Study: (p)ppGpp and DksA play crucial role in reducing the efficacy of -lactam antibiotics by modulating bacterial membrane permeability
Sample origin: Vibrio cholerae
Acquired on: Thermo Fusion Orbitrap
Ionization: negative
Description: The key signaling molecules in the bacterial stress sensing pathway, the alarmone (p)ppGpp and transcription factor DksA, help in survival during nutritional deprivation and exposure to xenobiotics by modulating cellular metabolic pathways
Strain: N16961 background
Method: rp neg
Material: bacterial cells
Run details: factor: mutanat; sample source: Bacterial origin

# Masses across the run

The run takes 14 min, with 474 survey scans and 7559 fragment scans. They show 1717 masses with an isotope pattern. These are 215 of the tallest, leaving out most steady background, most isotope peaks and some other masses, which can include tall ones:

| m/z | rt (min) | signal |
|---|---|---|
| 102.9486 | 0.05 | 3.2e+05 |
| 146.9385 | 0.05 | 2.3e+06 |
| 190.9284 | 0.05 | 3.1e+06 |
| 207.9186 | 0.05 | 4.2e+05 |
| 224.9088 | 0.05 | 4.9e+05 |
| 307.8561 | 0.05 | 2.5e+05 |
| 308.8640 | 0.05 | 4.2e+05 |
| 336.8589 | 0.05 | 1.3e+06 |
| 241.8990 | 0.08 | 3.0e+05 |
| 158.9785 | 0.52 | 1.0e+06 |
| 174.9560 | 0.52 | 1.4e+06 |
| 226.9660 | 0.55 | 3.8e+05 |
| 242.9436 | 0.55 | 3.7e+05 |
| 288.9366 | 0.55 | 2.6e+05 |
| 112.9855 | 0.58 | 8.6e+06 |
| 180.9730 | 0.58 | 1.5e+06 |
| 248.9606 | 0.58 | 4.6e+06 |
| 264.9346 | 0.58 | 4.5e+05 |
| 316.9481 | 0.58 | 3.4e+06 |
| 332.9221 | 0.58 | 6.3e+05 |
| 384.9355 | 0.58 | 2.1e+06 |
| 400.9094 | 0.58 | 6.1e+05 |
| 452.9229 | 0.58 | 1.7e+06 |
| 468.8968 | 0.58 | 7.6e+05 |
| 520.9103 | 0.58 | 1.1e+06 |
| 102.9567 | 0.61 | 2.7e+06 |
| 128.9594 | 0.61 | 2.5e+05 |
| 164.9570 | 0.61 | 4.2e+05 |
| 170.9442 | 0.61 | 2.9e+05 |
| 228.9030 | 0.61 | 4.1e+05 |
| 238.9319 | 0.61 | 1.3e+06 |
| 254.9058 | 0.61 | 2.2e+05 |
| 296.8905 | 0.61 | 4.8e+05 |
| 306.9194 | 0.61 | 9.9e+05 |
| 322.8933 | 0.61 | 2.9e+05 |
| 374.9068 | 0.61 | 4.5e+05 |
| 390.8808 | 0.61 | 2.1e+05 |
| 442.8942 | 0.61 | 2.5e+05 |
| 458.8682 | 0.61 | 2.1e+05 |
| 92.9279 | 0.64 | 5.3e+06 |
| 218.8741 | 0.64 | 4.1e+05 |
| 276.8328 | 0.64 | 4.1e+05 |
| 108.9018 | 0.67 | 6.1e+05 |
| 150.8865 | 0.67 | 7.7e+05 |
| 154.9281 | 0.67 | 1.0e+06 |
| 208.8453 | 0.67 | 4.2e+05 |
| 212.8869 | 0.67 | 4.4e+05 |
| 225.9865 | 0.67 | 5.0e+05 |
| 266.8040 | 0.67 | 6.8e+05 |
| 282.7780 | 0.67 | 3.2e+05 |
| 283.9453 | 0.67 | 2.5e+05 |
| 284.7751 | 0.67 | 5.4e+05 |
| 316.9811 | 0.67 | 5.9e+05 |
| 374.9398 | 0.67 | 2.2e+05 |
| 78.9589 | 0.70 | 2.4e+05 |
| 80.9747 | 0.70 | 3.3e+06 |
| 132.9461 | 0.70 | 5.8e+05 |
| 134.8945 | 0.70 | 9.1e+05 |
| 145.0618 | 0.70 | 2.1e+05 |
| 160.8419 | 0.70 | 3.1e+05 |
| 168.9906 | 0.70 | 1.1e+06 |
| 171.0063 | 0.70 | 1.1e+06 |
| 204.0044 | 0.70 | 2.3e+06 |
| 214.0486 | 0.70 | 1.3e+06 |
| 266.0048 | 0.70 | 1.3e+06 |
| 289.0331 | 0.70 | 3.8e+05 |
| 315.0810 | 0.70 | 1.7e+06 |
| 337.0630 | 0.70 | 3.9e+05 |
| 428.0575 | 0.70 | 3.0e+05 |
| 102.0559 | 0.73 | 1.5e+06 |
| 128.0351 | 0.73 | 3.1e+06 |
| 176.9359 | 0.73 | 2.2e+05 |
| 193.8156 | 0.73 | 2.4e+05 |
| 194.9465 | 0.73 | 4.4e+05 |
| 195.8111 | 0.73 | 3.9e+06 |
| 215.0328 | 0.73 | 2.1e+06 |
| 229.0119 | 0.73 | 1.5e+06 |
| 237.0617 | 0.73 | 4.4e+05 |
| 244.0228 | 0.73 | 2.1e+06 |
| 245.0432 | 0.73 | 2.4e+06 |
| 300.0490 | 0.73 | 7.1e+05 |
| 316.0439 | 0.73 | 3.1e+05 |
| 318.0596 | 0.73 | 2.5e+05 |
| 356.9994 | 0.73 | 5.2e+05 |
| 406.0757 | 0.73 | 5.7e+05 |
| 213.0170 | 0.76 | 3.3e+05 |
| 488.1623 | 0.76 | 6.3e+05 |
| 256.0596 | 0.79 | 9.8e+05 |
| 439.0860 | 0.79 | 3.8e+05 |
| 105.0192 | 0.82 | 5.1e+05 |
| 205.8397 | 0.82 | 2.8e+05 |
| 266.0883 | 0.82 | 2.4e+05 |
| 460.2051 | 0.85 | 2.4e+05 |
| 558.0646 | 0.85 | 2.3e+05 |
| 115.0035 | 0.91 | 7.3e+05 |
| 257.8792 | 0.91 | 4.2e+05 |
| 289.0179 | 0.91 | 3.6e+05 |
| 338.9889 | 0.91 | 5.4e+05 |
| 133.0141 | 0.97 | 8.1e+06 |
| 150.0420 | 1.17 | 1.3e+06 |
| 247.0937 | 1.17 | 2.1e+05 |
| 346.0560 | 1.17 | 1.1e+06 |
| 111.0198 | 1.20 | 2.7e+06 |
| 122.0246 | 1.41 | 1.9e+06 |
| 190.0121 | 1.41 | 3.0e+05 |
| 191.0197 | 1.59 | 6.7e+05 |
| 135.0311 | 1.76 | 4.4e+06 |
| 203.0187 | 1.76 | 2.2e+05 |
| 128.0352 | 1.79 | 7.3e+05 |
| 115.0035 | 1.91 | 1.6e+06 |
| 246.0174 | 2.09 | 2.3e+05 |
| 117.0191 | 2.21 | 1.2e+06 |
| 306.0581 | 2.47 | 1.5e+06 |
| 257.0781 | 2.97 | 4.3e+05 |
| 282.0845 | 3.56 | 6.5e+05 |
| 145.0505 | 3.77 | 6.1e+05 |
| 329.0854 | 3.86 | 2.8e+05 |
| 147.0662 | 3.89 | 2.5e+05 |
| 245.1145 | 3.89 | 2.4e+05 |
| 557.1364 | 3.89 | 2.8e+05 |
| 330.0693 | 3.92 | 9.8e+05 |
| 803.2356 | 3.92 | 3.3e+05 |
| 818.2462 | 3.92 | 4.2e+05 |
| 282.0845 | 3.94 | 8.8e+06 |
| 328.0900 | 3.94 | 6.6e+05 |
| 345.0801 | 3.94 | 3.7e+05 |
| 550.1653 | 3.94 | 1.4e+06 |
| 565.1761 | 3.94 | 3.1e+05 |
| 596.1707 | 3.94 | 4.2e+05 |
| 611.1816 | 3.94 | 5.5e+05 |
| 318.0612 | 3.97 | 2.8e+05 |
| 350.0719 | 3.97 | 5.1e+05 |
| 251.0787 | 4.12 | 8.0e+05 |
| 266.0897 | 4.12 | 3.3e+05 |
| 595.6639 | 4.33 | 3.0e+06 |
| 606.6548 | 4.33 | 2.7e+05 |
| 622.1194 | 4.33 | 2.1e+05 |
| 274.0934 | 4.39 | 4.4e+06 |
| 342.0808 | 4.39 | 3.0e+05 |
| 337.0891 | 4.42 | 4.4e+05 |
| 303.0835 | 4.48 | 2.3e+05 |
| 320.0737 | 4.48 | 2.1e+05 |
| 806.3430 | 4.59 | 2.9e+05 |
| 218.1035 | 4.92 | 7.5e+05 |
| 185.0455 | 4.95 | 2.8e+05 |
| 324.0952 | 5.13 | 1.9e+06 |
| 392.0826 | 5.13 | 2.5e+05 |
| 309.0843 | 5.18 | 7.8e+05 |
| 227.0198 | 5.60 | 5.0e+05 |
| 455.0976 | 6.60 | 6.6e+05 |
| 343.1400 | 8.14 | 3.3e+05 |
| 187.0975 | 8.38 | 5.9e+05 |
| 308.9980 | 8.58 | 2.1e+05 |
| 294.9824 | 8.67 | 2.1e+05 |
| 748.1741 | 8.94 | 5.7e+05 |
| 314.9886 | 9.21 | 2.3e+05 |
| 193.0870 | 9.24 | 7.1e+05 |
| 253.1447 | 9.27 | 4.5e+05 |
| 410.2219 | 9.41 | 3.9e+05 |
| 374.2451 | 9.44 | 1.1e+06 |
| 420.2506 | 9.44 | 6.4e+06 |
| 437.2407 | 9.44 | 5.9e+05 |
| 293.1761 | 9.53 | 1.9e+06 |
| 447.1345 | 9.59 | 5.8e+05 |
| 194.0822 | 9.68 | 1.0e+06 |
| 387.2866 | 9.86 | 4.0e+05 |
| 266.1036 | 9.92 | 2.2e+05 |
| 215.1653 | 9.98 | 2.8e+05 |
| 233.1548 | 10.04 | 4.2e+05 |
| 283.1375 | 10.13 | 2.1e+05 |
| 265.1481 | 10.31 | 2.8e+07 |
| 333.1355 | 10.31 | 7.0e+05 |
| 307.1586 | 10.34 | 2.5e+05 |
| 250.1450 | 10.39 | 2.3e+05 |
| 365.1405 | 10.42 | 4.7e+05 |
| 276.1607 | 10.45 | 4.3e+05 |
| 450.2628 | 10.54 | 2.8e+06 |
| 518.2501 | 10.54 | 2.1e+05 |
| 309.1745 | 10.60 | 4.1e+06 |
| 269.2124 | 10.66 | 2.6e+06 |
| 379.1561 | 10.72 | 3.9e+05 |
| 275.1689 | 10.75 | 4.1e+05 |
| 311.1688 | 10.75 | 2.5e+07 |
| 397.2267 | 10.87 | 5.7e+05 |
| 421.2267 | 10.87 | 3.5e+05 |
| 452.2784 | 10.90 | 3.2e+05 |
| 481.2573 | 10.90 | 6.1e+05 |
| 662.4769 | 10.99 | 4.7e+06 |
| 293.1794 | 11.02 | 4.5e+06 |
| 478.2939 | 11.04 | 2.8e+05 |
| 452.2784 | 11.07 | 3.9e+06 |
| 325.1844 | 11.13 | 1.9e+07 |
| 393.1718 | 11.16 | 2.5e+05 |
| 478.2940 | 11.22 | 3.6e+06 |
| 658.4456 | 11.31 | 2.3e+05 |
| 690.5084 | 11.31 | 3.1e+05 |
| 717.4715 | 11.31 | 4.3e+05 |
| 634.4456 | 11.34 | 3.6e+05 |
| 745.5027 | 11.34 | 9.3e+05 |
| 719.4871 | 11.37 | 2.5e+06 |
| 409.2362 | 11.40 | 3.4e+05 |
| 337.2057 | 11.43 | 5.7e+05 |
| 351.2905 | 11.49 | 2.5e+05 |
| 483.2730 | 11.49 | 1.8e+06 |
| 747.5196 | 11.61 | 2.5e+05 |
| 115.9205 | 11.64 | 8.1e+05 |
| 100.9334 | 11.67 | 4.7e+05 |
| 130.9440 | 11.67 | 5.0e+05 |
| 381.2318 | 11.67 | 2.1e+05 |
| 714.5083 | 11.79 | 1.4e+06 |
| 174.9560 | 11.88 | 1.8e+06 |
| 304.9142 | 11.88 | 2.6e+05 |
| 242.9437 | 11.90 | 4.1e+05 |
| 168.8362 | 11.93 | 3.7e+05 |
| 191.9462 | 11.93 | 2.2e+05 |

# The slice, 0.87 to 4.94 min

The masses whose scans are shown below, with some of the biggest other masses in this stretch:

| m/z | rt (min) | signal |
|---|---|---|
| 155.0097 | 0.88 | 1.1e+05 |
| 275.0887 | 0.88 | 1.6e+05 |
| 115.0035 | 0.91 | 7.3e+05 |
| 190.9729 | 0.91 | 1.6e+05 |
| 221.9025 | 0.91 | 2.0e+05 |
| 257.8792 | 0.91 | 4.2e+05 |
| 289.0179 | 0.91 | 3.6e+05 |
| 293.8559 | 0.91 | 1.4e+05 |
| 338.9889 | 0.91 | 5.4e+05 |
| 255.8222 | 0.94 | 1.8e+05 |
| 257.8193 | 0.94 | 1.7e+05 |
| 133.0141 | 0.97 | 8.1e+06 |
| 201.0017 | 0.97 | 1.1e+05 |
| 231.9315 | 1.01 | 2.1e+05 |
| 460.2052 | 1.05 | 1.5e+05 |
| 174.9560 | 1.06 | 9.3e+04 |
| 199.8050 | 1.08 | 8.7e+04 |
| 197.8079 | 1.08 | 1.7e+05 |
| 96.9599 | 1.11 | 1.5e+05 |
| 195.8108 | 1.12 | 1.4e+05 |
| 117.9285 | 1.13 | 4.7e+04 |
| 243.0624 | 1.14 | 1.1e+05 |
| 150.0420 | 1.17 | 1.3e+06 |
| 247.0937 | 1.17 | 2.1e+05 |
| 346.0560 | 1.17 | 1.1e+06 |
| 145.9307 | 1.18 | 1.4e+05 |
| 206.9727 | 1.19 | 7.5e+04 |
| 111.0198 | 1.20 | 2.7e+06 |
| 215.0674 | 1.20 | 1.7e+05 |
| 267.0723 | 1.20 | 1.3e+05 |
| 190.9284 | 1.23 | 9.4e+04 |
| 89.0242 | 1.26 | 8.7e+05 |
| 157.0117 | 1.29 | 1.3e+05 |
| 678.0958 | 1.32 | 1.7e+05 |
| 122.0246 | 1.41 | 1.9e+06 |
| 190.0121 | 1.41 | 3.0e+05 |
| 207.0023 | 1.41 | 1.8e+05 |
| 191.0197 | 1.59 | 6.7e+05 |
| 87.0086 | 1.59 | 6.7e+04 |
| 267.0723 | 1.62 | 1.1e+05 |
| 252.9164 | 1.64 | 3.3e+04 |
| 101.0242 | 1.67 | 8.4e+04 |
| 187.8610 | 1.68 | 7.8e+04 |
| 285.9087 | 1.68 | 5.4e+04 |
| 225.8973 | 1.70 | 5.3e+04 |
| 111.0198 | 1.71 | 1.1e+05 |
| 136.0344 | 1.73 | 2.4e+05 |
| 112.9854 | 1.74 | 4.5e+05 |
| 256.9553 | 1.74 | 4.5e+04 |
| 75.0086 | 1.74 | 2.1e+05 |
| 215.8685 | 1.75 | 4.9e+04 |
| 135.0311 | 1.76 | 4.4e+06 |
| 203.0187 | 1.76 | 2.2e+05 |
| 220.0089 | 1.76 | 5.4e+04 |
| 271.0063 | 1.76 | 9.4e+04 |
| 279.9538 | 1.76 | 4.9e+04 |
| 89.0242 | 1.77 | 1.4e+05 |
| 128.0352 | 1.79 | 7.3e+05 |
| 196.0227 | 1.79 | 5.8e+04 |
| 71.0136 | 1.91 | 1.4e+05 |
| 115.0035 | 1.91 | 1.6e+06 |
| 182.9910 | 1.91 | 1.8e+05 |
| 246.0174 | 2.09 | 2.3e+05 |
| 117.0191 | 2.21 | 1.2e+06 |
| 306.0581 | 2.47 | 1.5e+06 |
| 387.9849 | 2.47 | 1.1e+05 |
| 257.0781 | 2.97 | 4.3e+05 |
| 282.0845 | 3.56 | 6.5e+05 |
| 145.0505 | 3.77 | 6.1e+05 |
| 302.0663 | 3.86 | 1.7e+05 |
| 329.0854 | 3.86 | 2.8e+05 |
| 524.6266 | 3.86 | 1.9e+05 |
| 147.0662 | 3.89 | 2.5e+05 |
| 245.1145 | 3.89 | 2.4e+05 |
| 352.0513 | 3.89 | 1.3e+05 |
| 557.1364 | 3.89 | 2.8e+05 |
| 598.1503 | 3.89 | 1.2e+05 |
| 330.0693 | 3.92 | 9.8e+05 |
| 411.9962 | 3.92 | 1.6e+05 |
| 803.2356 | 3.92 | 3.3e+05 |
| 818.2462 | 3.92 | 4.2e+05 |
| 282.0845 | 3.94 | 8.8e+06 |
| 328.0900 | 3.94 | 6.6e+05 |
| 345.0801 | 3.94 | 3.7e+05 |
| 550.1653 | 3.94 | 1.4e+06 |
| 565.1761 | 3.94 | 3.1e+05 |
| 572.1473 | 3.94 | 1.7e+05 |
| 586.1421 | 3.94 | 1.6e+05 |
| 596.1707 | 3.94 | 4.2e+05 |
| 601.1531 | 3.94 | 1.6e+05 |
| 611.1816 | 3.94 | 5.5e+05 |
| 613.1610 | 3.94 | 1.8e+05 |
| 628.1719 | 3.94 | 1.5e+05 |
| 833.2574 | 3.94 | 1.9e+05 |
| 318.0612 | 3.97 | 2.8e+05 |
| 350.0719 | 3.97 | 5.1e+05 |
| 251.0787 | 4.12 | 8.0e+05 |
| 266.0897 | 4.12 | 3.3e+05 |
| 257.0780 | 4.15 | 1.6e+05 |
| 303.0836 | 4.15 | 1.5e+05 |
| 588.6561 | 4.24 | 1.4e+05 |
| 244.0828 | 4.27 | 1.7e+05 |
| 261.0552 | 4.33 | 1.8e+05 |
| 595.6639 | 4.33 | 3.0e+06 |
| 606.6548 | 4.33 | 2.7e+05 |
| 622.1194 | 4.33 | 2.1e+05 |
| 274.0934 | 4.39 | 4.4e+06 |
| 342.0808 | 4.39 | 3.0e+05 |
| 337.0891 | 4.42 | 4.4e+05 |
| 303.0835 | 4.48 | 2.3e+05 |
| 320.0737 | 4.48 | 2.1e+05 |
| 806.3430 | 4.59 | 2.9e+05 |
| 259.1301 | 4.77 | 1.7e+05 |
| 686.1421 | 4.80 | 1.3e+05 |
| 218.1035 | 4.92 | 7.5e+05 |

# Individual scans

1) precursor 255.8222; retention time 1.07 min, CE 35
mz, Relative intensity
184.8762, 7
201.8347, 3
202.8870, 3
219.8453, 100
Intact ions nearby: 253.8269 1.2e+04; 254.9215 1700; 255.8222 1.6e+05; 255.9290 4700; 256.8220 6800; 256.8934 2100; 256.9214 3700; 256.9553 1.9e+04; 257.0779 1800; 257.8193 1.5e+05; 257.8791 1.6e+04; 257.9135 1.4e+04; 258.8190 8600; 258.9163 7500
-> Reads as inorganic or metal-containing ion.

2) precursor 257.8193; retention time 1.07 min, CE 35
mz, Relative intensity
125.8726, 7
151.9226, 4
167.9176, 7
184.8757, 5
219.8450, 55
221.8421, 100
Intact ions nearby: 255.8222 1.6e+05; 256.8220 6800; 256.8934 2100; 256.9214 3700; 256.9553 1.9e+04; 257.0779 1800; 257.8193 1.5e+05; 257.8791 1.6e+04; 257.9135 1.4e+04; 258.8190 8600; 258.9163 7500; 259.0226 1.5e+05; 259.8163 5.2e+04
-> Reads as inorganic or metal-containing ion.

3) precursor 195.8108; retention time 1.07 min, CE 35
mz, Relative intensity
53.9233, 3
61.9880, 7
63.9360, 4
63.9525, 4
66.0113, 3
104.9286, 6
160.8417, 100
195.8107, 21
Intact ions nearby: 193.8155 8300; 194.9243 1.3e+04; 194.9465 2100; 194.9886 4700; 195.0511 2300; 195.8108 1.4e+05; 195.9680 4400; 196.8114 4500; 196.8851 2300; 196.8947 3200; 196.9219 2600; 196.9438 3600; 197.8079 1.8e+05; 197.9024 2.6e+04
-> Reads as inorganic or metal-containing ion.

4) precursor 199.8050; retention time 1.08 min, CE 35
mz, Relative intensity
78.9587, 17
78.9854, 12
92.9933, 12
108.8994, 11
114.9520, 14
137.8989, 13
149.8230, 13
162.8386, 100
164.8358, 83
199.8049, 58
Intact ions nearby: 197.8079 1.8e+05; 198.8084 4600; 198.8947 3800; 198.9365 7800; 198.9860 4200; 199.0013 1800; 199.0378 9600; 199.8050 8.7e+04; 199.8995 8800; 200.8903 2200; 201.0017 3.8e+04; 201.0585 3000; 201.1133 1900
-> Reads as inorganic or metal-containing ion. A better scan would help confirm this.

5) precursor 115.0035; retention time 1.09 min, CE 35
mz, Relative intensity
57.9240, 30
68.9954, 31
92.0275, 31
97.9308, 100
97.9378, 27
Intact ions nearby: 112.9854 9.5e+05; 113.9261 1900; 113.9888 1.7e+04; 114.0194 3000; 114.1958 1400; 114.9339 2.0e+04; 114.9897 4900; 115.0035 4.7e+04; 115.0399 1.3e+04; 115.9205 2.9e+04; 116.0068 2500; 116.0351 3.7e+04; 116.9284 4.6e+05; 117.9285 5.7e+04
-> Reads as inorganic or metal-containing ion.

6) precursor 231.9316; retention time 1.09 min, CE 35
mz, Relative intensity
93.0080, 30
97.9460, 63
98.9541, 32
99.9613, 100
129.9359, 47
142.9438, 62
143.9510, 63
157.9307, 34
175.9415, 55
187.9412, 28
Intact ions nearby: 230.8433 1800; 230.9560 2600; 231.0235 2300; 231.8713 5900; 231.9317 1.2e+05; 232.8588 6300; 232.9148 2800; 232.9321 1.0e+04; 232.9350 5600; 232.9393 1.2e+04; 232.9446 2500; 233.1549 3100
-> Reads as inorganic or metal-containing ion.

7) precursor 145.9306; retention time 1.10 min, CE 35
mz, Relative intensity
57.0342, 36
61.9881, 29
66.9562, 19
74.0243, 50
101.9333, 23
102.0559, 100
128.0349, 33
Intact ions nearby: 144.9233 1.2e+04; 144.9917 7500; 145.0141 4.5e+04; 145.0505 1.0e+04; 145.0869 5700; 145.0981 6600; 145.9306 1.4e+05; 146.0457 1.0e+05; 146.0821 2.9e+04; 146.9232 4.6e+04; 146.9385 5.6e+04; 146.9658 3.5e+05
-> Reads as inorganic or metal-containing ion. A better scan would help confirm this.

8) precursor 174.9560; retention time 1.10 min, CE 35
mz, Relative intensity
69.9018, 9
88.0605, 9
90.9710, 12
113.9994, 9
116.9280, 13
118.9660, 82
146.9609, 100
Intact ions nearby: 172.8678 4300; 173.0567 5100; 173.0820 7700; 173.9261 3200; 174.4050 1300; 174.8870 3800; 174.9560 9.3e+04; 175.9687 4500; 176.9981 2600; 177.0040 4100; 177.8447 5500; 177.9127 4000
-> Reads as calcium adduct ion (CaC3H3O6-).

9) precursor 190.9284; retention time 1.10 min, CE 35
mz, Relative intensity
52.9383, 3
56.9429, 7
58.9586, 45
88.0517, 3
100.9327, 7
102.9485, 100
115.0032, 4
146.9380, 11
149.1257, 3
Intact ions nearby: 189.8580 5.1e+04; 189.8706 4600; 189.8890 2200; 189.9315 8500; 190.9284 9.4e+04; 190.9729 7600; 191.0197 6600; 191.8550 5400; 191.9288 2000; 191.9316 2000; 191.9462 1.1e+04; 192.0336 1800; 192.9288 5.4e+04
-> Reads as inorganic or metal-containing ion.

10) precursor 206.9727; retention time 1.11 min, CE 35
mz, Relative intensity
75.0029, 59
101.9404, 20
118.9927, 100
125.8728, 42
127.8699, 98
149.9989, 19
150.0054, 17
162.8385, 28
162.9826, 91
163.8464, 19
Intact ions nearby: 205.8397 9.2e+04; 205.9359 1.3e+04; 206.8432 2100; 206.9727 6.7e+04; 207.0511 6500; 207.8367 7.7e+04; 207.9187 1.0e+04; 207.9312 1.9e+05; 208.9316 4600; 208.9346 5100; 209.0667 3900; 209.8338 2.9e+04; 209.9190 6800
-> Reads as inorganic or metal-containing ion.

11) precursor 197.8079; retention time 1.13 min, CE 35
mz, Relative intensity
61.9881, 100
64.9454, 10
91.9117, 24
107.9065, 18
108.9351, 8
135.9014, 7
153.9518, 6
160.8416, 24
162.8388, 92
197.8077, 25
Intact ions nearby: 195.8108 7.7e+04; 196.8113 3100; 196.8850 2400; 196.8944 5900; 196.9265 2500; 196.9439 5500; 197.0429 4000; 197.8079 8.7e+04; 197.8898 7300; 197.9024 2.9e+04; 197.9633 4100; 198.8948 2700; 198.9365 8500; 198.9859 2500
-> Reads as inorganic or metal-containing ion. A better scan would help confirm this.

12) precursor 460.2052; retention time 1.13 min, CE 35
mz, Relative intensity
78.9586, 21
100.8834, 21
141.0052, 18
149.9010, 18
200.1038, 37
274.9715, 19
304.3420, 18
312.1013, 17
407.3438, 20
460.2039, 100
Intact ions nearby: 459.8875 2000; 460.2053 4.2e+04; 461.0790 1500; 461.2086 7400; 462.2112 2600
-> The ion is C18H30N5O9-. A better scan would help confirm this.

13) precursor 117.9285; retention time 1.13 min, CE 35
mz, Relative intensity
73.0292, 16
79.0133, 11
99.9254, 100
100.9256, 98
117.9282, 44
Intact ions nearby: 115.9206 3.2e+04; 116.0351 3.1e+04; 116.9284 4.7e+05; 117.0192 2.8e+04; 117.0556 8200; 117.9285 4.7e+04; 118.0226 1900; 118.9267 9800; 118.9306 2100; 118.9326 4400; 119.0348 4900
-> Reads as inorganic or metal-containing ion.

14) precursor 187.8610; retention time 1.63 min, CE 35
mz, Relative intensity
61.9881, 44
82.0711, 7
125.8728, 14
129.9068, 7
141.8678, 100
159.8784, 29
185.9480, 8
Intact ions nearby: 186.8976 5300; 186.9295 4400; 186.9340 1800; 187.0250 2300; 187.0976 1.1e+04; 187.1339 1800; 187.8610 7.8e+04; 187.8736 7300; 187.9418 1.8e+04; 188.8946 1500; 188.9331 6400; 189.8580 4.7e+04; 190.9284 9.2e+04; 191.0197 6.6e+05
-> Reads as inorganic or metal-containing ion.

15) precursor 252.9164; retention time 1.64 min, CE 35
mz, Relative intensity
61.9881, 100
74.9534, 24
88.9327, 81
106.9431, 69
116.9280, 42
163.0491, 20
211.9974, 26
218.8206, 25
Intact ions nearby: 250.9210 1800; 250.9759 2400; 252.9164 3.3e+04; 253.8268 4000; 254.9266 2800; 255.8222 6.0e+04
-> Reads as inorganic or metal-containing ion.

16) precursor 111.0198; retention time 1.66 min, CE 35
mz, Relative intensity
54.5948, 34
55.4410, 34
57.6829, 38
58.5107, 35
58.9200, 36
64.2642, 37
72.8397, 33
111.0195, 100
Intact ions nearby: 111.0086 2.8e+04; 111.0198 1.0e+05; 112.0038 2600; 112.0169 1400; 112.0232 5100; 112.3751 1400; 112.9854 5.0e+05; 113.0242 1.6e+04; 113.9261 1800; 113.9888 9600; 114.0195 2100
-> Best ion formula, uncertain: C4H3N2O2-. May be an in-source fragment. Much of the strong signal is not assigned to this ion.

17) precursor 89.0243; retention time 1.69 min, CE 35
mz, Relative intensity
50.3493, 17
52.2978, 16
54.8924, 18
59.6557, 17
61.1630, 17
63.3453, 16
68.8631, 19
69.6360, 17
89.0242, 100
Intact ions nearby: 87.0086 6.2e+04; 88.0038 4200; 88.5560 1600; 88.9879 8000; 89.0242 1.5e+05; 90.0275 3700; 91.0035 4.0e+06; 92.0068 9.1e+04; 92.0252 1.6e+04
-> Best ion formula, uncertain: C3H5O3-. A better scan would help confirm this. Much of the strong signal is not assigned to this ion.

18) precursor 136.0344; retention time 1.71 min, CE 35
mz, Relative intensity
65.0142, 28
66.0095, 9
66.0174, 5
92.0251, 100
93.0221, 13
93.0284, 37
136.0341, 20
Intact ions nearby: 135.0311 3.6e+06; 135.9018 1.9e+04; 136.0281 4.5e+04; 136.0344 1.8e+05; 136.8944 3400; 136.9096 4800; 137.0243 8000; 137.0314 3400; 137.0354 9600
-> Ion C5H3N4O-, likely [M-H]- of C5H4N4O; structure open. Likely class: Imidazopyrimidines. What was isolated is the M+1 isotope of that ion.

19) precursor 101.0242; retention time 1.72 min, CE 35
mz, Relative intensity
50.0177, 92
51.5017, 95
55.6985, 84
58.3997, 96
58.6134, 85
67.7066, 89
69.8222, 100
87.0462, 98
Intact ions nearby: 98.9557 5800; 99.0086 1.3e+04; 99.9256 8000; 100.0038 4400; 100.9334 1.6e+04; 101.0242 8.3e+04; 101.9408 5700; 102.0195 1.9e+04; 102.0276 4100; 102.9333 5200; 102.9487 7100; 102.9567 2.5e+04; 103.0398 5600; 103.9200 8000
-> The ion is C4H5O3-. A better scan would help confirm this. Much of the strong signal is not assigned to this ion.

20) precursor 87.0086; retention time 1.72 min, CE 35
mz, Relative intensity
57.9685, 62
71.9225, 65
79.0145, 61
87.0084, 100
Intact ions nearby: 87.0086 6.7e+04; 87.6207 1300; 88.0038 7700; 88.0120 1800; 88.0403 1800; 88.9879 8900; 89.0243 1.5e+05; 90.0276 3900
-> The ion is C3H3O3-. May be an in-source fragment. Much of the strong signal is not assigned to this ion.

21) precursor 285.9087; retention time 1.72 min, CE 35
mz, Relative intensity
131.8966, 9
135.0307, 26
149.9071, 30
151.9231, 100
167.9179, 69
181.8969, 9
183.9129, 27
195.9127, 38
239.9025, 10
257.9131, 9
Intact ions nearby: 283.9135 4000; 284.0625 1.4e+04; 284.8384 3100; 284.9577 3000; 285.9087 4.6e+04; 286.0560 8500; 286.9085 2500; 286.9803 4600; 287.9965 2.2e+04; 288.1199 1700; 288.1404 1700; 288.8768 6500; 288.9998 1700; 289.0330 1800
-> Reads as inorganic or metal-containing ion.

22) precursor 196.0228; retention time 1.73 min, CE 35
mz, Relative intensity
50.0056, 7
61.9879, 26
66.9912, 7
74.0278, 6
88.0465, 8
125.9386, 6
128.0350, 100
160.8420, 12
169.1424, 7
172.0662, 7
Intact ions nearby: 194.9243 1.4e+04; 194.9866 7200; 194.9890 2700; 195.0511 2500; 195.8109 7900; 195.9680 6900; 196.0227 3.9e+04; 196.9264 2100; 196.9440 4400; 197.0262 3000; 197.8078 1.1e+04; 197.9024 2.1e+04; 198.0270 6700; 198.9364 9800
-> Best ion formula, uncertain: C6H7NNaO5-. Another ion of the same compound would help confirm this.
Fragment ions: m/z 128.0350 C5H6NO3- (CHNaO2 lost)

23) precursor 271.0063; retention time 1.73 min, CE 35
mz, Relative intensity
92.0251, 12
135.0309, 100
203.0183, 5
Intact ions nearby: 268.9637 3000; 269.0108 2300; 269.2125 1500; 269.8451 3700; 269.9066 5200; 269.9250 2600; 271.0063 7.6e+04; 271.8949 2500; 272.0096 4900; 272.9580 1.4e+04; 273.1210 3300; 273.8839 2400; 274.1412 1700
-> [M-H+HCOONa]- of C6H3F3N4O; best candidate, uncertain: 6-(trifluoromethoxy)-7H-purine, FC(F)(F)Oc1ncnc2nc[nH]c12. Another ion of the same compound would help confirm this.
Fragment ions: m/z 203.0183 C6H2F3N4O- (CHNaO2 lost); m/z 135.0309 C5H3N4O- (C2F3NaO2 lost); m/z 92.0251 C4H2N3- (C3HF3NNaO3 lost)

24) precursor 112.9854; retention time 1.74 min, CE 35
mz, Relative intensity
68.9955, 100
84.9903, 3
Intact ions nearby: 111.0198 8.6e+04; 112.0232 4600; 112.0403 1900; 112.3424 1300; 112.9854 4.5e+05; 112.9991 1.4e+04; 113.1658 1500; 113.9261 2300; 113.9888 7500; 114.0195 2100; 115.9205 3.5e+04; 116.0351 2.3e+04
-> [M-H]- of C2HF3O2; best candidate, uncertain: Trifluoroacetic acid, O=C(O)C(F)(F)F.
Fragment ions: m/z 68.9955 CF3- (CO2 lost)
Possible structures for C2HF3O2 [M-H]- (probability): Trifluoroacetic acid, O=C(O)C(F)(F)F, p=60%; other, p=40%

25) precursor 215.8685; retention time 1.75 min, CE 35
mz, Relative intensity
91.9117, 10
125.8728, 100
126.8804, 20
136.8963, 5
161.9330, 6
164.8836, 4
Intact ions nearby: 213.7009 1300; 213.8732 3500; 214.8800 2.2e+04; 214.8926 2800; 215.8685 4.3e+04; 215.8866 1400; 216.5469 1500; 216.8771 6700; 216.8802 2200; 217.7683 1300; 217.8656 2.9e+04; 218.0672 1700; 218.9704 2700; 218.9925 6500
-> Reads as inorganic or metal-containing ion.

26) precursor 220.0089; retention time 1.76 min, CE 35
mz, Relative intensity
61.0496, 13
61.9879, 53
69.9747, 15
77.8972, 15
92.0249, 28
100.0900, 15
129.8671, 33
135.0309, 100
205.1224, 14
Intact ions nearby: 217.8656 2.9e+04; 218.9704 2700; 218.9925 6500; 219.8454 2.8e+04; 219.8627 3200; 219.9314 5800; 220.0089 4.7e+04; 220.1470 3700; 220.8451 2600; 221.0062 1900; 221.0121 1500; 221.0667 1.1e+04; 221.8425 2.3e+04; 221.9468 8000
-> No formula scored well. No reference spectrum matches.

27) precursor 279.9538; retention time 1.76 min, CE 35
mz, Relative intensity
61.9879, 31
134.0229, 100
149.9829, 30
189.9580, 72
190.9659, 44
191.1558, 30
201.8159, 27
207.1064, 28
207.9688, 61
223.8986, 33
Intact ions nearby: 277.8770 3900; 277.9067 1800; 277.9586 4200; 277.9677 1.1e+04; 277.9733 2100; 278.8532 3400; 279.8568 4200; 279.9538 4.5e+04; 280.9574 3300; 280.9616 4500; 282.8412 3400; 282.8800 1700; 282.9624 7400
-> Reads as inorganic or metal-containing ion.

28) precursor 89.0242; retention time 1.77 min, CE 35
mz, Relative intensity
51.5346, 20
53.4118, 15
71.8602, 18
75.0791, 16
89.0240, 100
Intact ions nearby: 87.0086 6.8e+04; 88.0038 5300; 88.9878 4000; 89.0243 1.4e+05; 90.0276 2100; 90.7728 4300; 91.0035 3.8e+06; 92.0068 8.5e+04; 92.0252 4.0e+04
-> The ion is C3H5O3-. A better scan would help confirm this.

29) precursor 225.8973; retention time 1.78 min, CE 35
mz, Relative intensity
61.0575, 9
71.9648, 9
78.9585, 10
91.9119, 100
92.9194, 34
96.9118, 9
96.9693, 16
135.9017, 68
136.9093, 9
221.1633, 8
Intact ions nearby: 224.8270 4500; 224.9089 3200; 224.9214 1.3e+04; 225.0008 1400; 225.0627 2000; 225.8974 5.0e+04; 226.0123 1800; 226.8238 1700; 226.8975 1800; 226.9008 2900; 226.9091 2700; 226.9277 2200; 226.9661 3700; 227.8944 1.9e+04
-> Reads as inorganic or metal-containing ion.

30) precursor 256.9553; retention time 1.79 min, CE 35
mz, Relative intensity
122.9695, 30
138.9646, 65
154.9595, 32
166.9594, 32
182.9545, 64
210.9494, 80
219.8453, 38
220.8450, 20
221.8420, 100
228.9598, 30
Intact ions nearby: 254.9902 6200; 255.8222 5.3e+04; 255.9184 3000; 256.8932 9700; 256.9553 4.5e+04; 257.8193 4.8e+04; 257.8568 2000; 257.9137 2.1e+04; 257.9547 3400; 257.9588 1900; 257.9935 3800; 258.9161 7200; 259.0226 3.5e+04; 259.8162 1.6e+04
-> Reads as inorganic or metal-containing ion.

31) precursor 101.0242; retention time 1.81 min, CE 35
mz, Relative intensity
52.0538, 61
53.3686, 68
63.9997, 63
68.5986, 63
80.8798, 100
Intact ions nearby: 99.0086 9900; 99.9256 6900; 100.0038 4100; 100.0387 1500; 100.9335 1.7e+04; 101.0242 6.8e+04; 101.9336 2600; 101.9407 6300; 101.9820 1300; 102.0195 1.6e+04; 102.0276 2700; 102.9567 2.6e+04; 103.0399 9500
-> The ion is C4H5O3-. A better scan would help confirm this. Much of the strong signal is not assigned to this ion.

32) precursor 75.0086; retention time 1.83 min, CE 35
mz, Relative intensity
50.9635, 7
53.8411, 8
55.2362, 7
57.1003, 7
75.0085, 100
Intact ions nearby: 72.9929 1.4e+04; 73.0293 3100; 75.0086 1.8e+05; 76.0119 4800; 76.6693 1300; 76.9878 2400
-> The ion is C2H3O3-. A better scan would help confirm this.

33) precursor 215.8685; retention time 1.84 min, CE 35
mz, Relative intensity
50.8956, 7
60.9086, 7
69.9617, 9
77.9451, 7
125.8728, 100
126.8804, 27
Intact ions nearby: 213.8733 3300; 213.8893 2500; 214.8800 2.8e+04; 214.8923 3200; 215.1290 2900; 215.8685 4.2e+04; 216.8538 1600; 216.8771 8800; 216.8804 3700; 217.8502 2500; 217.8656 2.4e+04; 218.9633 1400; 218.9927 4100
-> Reads as inorganic or metal-containing ion.

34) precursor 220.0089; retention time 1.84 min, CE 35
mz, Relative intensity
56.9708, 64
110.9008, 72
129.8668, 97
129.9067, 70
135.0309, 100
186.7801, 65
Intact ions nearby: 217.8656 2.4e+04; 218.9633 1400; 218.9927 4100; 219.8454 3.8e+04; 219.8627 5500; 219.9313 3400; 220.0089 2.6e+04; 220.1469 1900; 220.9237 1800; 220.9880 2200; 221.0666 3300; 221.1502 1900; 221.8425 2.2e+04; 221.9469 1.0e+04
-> Reads as inorganic or metal-containing ion. The spectrum may be mixed.

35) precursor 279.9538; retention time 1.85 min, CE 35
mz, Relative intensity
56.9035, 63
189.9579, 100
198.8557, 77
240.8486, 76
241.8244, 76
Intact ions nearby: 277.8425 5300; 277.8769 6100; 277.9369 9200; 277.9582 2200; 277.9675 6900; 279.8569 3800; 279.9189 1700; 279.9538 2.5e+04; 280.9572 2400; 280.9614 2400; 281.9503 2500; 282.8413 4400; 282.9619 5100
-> Reads as inorganic or metal-containing ion.

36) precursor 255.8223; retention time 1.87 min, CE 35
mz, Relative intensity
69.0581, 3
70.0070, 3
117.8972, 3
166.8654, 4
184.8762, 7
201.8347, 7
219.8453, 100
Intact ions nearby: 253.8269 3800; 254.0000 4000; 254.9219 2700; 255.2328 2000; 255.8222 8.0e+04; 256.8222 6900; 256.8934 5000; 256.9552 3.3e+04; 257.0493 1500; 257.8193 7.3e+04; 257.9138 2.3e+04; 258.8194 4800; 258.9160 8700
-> Reads as inorganic or metal-containing ion.

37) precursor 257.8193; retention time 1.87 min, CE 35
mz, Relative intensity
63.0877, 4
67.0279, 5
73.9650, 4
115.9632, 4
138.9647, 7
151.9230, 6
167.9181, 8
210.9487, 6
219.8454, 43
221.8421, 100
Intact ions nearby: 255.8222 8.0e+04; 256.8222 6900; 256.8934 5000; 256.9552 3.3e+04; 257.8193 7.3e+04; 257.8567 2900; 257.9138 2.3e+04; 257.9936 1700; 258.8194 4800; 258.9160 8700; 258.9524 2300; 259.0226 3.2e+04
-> Reads as inorganic or metal-containing ion.

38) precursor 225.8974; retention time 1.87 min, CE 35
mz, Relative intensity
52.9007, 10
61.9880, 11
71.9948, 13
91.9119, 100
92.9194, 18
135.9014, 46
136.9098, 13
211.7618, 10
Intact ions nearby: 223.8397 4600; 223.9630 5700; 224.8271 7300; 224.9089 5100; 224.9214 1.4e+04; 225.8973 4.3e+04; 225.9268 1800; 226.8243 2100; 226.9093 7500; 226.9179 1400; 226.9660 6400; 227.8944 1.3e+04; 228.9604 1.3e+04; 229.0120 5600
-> Reads as inorganic or metal-containing ion.

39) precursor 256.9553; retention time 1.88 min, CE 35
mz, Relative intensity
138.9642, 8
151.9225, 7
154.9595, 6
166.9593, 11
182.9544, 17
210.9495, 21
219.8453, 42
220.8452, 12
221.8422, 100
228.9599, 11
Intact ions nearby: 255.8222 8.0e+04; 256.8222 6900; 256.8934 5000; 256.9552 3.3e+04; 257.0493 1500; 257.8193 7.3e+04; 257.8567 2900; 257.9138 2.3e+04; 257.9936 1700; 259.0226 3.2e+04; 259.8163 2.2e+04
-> Reads as inorganic or metal-containing ion.

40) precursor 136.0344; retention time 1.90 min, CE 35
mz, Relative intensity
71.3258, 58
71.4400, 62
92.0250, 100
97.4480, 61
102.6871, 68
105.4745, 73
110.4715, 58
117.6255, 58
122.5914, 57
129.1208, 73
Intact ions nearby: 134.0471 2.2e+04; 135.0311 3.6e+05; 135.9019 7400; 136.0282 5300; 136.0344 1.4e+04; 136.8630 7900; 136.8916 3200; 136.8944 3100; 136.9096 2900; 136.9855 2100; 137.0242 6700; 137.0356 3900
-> The ion is C5H3N4O-. What was isolated is the M+1 isotope of that ion.

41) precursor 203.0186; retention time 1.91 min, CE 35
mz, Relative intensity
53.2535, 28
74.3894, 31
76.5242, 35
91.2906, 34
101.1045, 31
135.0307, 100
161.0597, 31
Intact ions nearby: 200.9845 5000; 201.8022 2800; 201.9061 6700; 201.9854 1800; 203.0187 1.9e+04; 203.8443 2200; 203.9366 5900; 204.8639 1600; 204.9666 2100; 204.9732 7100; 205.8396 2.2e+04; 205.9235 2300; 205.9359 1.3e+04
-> Appears at about the same time as scan 23, and the two masses fit one molecule, C6H3F3N4O, as [M-H+HCOONa]- there and [M-H]- here. Going by this scan only: The ion is C6H4N4NaO3-. Another ion of the same compound would help confirm this. Much of the strong signal is not assigned to this ion.

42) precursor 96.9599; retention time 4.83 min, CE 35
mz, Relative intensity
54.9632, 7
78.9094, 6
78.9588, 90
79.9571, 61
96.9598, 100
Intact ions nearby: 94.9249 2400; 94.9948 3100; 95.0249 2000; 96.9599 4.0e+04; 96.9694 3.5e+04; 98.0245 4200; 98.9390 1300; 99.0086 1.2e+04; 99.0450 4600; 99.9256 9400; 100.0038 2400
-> Reads as inorganic or metal-containing ion.

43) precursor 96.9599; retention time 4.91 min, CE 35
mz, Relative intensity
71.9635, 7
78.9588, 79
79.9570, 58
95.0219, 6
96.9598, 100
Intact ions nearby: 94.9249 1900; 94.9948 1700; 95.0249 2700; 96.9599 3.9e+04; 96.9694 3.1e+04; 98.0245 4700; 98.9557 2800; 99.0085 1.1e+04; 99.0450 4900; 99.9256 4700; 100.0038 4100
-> Reads as inorganic or metal-containing ion. A better scan would help confirm this.

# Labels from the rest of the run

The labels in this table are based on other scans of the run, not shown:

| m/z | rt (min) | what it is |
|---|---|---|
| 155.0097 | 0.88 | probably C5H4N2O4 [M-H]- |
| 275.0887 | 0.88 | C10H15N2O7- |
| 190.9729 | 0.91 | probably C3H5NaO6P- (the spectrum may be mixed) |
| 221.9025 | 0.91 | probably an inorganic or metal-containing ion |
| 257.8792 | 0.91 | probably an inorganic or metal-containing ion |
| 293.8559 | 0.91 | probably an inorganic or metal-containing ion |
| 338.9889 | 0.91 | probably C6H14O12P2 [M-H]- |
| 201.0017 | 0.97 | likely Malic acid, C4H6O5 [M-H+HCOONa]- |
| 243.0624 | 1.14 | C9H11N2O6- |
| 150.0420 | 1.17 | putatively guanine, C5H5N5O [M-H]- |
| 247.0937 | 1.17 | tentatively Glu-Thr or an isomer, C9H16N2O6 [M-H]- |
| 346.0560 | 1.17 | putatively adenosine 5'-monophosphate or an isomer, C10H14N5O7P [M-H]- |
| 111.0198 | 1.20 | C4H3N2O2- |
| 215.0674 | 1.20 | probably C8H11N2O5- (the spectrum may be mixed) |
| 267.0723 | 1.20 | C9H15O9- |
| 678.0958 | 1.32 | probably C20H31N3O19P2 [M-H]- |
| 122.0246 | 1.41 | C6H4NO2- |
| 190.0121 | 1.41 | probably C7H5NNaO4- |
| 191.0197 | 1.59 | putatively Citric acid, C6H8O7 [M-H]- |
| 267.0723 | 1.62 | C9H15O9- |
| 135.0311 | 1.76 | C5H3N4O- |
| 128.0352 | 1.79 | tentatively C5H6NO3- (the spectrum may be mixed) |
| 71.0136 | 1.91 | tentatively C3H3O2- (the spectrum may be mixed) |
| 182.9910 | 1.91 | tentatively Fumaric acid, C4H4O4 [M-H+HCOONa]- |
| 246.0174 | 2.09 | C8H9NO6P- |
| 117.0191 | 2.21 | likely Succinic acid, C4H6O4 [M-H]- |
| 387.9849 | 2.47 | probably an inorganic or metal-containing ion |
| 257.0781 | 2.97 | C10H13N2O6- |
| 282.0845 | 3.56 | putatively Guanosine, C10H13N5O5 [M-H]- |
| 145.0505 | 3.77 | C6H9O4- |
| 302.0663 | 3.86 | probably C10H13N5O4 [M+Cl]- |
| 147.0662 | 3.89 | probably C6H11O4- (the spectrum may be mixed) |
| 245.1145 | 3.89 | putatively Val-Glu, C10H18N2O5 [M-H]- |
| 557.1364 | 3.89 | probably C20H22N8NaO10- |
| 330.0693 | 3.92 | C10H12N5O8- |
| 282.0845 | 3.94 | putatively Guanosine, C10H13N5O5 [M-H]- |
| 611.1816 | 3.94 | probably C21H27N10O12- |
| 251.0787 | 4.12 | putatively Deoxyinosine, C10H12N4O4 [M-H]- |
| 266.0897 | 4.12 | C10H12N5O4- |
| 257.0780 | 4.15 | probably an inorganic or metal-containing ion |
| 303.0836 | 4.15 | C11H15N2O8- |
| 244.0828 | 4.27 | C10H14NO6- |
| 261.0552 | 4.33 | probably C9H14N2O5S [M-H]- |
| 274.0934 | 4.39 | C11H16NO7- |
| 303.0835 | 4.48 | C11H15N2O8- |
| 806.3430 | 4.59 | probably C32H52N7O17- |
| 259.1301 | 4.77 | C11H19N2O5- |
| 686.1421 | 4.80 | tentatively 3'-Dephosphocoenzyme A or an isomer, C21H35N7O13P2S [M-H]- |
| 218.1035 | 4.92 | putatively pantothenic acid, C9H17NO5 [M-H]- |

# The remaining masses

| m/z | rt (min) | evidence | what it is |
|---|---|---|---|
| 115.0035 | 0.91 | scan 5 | probably an inorganic or metal-containing ion |
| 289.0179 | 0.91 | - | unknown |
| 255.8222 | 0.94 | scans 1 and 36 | probably an inorganic or metal-containing ion |
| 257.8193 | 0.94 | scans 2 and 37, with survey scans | probably an isotope peak of 255.8222 |
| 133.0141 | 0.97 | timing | probably [M-H]- of the molecule that gives 201.0017 (likely Malic acid) |
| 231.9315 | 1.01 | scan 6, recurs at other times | probably an inorganic or metal-containing ion (perhaps background, or a peak's tail) |
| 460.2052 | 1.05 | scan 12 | probably C18H30N5O9- |
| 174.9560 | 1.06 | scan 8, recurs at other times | probably a calcium adduct ion (perhaps background, or a peak's tail) |
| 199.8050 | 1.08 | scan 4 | probably an inorganic or metal-containing ion |
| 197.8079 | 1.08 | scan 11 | probably an inorganic or metal-containing ion |
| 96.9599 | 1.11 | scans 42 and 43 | probably an inorganic or metal-containing ion |
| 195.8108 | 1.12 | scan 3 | probably an inorganic or metal-containing ion |
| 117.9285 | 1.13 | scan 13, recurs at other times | probably an inorganic or metal-containing ion (perhaps background, or a peak's tail) |
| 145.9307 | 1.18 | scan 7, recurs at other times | probably an inorganic or metal-containing ion (perhaps background, or a peak's tail) |
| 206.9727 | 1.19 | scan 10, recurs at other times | probably an inorganic or metal-containing ion (perhaps background, or a peak's tail) |
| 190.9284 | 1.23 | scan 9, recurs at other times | probably an inorganic or metal-containing ion (perhaps background, or a peak's tail) |
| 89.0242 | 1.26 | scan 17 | tentatively C3H5O3- (the spectrum may be mixed) |
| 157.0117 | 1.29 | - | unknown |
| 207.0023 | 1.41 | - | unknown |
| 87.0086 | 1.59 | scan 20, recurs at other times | probably C3H3O3- (the spectrum may be mixed) (perhaps background, or a peak's tail) |
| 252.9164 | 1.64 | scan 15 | probably an inorganic or metal-containing ion |
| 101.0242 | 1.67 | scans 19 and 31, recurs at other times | probably C4H5O3- (the spectrum may be mixed) (perhaps background, or a peak's tail) |
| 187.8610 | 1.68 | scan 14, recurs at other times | probably an inorganic or metal-containing ion (perhaps background, or a peak's tail) |
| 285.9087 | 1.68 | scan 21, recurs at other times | probably an inorganic or metal-containing ion (perhaps background, or a peak's tail) |
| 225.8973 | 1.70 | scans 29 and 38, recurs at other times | probably an inorganic or metal-containing ion (perhaps background, or a peak's tail) |
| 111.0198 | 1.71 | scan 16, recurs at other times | tentatively C4H3N2O2- (the spectrum may be mixed) (perhaps background, or a peak's tail) |
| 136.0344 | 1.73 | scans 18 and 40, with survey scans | probably an isotope peak of 135.0311 |
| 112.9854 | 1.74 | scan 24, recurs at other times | tentatively Trifluoroacetic acid, C2HF3O2 [M-H]-, usually a lab contaminant (perhaps background, or a peak's tail) |
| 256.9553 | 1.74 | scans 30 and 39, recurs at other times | probably an inorganic or metal-containing ion (perhaps background, or a peak's tail) |
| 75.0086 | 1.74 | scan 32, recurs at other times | probably C2H3O3- (perhaps background, or a peak's tail) |
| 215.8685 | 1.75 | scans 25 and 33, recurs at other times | probably an inorganic or metal-containing ion (perhaps background, or a peak's tail) |
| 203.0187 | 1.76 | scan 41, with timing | probably C6H4N4NaO3- (the spectrum may be mixed), though it may just be [M-H]- of the molecule that gives 271.0063 (tentatively 6-(trifluoromethoxy)-7H-purine) |
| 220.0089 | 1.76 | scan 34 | probably an inorganic or metal-containing ion |
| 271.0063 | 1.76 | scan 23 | tentatively 6-(trifluoromethoxy)-7H-purine, C6H3F3N4O [M-H+HCOONa]- |
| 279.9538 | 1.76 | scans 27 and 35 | probably an inorganic or metal-containing ion |
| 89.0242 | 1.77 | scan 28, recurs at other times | probably C3H5O3- (perhaps background, or a peak's tail) |
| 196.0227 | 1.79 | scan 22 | tentatively C6H7NNaO5- |
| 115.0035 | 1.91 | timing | probably [M-H]- of the molecule that gives 182.9910 (tentatively Fumaric acid) |
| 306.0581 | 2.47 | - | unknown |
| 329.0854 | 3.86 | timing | probably [M+NO3]- of the molecule that gives 302.0663 (C10H13N5O4) |
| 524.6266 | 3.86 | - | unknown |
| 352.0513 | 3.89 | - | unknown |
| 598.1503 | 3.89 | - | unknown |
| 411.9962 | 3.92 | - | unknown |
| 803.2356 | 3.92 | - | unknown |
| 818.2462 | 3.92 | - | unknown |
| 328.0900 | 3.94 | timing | probably [M+HCOO]- of the molecule that gives 282.0845 (putatively Guanosine) |
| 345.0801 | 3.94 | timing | probably [M+NO3]- of the molecule that gives 282.0845 (putatively Guanosine) |
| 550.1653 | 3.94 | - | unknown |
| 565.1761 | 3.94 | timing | probably [2M-H]- of the molecule that gives 282.0845 (putatively Guanosine) |
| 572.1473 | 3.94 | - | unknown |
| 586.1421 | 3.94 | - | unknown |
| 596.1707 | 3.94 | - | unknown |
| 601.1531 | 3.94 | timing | probably [M+Cl]- of the molecule that gives 611.1816 (C20H26N10O10) |
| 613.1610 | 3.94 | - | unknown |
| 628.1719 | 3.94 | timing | probably [M+NO3]- of the molecule that gives 611.1816 (C20H26N10O10) |
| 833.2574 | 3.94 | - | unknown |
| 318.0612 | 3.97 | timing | probably [M+Cl]- of the molecule that gives 282.0845 (putatively Guanosine) |
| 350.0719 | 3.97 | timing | probably [M-H+HCOONa]- of the molecule that gives 282.0845 (putatively Guanosine) |
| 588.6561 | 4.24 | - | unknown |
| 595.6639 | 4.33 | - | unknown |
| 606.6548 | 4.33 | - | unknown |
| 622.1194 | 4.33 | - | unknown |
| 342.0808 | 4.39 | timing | probably [M-H+HCOONa]- of the molecule that gives 274.0934 (C11H17NO7) |
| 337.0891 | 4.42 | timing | probably [M+NO3]- of the molecule that gives 274.0934 (C11H17NO7) |
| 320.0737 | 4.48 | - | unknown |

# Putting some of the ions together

- At 0.97 min, 2 masses probably come from one molecule, likely Malic acid (C4H6O5): 201.0017 [M-H+HCOONa]- and 133.0141 [M-H]-.
- At 1.91 min, 2 masses probably come from one molecule, tentatively Fumaric acid (C4H4O4): 182.9910 [M-H+HCOONa]- and 115.0035 [M-H]-.
- At 3.86 min, 2 masses probably come from one molecule, C10H13N5O4: 302.0663 [M+Cl]- and 329.0854 [M+NO3]-.
- At 3.94 min, 6 masses probably come from one molecule, putatively Guanosine (C10H13N5O5): 282.0845 [M-H]-, 328.0900 [M+HCOO]-, 318.0612 [M+Cl]-, 345.0801 [M+NO3]-, 350.0719 [M-H+HCOONa]- and 565.1761 [2M-H]-.
- At 3.94 min, 3 masses probably come from one molecule, C20H26N10O10: 611.1816 [M+HCOO]-, 601.1531 [M+Cl]- and 628.1719 [M+NO3]-.
- At 4.39 min, 3 masses probably come from one molecule, C11H17NO7: 274.0934 [M-H]-, 337.0891 [M+NO3]- and 342.0808 [M-H+HCOONa]-.